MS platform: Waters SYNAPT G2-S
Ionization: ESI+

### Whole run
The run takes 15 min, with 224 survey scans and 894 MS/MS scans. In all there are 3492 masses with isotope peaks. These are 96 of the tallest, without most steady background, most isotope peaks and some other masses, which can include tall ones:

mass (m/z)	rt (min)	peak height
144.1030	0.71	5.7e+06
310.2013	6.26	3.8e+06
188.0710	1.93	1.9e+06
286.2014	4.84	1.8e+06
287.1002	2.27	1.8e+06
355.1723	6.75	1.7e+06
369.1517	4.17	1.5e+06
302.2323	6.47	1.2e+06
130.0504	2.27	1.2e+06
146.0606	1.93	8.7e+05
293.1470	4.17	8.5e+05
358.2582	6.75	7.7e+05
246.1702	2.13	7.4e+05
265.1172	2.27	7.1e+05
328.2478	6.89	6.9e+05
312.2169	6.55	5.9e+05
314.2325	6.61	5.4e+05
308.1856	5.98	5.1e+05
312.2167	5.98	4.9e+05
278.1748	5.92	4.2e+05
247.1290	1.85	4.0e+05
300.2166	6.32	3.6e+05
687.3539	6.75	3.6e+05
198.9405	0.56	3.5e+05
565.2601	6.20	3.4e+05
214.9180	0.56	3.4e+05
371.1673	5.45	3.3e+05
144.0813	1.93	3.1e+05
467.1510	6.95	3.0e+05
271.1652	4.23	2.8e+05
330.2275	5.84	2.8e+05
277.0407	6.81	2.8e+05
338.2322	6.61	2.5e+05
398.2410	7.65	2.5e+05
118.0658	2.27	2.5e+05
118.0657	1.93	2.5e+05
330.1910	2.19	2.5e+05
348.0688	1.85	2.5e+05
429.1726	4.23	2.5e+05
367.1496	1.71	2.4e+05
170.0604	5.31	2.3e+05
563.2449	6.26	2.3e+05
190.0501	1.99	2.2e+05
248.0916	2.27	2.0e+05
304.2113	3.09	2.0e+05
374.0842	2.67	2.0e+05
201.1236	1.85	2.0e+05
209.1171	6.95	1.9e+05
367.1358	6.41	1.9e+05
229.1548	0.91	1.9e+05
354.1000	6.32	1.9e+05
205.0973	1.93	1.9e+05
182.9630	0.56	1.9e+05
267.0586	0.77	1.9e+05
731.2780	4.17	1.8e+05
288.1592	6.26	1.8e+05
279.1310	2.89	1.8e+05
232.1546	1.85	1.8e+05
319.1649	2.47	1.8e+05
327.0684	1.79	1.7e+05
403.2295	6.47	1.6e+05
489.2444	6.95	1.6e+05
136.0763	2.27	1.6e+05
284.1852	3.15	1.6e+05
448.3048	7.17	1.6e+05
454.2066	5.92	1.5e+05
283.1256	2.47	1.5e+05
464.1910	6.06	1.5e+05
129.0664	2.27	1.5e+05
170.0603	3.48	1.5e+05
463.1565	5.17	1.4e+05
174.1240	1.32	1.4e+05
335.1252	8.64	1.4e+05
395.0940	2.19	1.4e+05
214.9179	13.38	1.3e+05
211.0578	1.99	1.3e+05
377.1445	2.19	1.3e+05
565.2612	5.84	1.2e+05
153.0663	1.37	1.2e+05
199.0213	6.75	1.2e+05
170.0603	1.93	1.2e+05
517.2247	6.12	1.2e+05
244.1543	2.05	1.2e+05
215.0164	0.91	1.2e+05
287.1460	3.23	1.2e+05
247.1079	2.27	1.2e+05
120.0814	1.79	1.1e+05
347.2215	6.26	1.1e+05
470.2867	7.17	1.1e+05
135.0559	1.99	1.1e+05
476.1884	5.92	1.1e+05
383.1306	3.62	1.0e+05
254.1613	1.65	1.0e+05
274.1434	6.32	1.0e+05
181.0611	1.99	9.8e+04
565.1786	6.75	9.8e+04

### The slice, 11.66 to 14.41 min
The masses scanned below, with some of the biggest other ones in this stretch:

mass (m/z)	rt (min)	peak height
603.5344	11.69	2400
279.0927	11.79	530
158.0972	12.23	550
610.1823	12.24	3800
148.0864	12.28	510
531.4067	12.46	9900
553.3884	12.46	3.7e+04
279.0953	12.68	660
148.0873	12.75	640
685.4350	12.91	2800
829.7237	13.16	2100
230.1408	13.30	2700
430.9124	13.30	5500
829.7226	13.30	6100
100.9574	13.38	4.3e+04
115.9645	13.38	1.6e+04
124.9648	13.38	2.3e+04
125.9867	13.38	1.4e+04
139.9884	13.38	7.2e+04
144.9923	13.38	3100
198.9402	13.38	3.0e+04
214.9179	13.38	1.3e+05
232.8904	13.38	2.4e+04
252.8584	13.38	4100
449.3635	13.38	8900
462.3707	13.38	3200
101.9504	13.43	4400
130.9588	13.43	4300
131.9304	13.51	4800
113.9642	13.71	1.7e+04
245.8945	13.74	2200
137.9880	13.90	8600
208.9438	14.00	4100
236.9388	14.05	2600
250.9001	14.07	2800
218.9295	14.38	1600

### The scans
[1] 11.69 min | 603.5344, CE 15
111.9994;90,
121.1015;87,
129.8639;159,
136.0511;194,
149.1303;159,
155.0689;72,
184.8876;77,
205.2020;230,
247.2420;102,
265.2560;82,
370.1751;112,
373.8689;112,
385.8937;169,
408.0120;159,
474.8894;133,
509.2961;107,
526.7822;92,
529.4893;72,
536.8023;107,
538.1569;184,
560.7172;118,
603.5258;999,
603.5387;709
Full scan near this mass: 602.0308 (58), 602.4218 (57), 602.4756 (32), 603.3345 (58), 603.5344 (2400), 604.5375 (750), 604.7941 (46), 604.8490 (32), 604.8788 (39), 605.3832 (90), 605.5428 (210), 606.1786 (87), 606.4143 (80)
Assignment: Assigned product ions: 247.2420 C18H31+, 121.1015 C9H13+. Ion formula probably C39H71O4+.

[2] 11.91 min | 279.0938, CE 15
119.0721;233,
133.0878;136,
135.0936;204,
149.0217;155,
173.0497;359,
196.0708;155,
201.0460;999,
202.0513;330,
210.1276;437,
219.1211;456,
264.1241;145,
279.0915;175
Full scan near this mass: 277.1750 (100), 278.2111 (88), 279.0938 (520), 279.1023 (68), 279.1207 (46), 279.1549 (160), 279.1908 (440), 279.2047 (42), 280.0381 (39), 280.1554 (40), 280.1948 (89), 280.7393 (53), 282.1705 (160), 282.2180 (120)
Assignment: Precursor loses C6H6 to 201.0460. Tentatively Triphenylphosphine oxide, O=P(c1ccccc1)(c1ccccc1)c1ccccc1 (C18H15OP, [M+H]+). Much of the strong signal is not assigned to this ion. The spectrum may be mixed.

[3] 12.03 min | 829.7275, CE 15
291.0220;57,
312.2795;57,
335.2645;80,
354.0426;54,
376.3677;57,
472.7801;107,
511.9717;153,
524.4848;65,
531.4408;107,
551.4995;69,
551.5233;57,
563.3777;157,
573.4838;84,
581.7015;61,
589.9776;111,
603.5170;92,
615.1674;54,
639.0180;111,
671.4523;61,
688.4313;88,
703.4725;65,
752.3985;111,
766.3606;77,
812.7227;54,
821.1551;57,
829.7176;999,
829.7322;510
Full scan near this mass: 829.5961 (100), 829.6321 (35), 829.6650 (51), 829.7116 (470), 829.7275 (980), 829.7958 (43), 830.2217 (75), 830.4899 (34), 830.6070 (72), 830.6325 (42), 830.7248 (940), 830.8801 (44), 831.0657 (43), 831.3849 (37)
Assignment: Fragments: 573.4838 C37H65O4+, 531.4408 C34H59O4+. Ion formula probably C53H97O6+.

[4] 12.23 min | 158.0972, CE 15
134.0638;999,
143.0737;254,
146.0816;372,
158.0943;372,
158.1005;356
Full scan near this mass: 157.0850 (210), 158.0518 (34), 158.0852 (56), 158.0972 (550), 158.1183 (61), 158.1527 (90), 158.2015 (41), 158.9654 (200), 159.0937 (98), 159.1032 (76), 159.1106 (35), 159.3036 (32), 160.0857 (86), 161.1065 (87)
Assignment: The ion is C11H12N+. This scan alone may not settle the call. Much of the strong signal is not assigned to this ion.

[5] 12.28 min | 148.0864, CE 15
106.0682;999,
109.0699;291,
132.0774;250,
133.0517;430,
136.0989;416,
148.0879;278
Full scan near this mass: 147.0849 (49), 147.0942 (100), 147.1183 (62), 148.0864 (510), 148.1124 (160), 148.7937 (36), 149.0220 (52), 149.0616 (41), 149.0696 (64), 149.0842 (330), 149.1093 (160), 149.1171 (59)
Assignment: Ion formula probably C8H10N3+. This scan alone may not settle the call. Much of the strong signal is not assigned to this ion.

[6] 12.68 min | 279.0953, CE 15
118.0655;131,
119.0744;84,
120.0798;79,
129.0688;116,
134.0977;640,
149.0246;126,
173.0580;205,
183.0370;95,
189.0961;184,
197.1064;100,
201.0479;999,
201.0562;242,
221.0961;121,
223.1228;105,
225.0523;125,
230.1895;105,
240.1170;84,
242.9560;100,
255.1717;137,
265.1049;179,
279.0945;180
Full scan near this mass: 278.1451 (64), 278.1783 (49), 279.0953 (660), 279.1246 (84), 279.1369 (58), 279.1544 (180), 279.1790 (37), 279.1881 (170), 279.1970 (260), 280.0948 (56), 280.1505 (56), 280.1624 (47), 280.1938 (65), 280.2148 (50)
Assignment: Precursor loses C6H6 to 201.0479. The ion is C18H16OP+. This scan alone may not settle the call. Much of the strong signal is not assigned to this ion. The spectrum may be mixed.

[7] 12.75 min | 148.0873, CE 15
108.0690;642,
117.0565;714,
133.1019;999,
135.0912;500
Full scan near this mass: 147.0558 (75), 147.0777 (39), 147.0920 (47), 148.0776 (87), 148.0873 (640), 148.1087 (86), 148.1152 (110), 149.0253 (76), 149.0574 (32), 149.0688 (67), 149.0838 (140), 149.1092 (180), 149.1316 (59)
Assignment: The ion is C8H10N3+. This scan alone may not settle the call. Much of the strong signal is not assigned to this ion.

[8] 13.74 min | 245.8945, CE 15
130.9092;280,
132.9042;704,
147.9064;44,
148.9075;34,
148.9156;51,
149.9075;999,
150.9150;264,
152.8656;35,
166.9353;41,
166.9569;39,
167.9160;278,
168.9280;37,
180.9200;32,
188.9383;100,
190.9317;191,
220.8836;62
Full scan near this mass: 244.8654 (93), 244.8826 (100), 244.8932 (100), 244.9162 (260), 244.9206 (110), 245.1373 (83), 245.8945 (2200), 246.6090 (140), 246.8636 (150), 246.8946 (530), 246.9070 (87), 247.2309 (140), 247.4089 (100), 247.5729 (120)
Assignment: Likely inorganic or metal-containing ion. Confidence 0.80.

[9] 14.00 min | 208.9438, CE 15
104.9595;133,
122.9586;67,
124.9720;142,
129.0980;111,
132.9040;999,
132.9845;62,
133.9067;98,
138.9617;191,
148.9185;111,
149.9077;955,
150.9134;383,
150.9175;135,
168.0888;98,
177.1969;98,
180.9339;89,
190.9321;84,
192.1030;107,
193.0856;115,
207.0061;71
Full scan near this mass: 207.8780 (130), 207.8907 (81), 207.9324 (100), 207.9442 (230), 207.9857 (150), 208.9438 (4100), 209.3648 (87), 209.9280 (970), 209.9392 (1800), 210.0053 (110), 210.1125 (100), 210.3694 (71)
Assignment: Likely inorganic or metal-containing ion. Confidence 0.80.

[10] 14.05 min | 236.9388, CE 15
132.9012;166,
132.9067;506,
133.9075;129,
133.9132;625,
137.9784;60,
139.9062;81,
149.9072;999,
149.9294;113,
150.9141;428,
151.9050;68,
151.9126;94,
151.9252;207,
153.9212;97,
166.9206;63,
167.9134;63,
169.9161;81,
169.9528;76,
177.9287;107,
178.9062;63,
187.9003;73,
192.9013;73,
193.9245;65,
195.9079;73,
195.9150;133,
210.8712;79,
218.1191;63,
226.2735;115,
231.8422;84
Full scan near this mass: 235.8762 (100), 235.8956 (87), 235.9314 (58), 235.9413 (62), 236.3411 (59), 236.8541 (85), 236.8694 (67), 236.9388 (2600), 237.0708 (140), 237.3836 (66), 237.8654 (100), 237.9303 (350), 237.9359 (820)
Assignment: Likely inorganic or metal-containing ion. This scan alone may not settle the call. Confidence 0.78.

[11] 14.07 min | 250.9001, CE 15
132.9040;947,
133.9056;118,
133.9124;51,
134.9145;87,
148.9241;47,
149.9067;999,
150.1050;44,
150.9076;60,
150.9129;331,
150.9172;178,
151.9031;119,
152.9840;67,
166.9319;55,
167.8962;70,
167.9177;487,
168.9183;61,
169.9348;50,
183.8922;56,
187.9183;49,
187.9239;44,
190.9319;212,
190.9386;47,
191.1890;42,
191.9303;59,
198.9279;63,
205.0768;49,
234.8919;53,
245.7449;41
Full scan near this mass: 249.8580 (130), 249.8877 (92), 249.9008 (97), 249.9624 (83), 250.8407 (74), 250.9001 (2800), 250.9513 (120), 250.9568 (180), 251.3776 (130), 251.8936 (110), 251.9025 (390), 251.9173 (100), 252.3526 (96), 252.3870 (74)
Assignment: Likely inorganic or metal-containing ion. Confidence 0.80.

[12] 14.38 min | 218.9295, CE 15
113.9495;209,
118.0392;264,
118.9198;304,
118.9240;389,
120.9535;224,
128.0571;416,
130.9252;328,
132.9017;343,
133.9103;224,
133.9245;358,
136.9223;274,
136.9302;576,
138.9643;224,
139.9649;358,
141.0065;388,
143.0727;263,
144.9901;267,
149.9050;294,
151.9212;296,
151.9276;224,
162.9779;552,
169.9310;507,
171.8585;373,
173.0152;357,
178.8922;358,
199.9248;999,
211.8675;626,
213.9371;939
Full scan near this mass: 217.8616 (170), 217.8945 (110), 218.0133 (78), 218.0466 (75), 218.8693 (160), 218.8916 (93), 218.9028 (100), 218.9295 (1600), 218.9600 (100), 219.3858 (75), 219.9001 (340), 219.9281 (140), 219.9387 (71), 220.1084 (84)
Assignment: Precursor loses HPO3 to 138.9643, H3PO4 to 120.9535.

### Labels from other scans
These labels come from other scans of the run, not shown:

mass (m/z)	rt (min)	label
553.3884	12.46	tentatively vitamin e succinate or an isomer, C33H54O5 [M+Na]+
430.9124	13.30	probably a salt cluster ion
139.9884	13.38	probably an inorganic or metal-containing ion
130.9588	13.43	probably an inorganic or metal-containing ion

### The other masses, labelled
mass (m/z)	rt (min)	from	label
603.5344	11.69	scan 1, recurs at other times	tentatively C39H71O4+ (perhaps background, or a peak's tail)
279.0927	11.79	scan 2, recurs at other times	tentatively Triphenylphosphine oxide, C18H15OP [M+H]+ (the spectrum may be mixed), usually a lab contaminant (perhaps background, or a peak's tail)
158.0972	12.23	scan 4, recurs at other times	probably C11H12N+ (the spectrum may be mixed) (perhaps background, or a peak's tail)
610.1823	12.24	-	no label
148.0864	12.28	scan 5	tentatively C8H10N3+ (the spectrum may be mixed)
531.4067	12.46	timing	probably [M+H]+ of the molecule that gives 553.3884 (tentatively vitamin e succinate or an isomer)
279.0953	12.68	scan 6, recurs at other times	probably C18H16OP+ (the spectrum may be mixed) (perhaps background, or a peak's tail)
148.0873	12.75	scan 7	probably C8H10N3+ (the spectrum may be mixed)
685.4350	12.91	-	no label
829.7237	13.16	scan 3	tentatively C53H97O6+
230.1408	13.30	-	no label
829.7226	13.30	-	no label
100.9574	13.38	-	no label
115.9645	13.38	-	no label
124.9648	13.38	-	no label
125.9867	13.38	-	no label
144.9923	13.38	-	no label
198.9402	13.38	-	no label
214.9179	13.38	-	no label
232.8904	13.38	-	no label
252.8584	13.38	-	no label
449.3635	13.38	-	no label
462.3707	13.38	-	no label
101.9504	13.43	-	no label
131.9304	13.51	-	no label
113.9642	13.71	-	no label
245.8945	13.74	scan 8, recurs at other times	probably an inorganic or metal-containing ion (perhaps background, or a peak's tail)
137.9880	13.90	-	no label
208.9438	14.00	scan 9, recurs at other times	probably an inorganic or metal-containing ion (perhaps background, or a peak's tail)
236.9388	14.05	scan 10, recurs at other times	probably an inorganic or metal-containing ion (perhaps background, or a peak's tail)
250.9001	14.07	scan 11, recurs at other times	probably an inorganic or metal-containing ion (perhaps background, or a peak's tail)
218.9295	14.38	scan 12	no label

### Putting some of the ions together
- At 12.46 min, 2 masses probably come from one molecule, tentatively vitamin e succinate or an isomer (C33H54O5): 553.3884 [M+Na]+ and 531.4067 [M+H]+.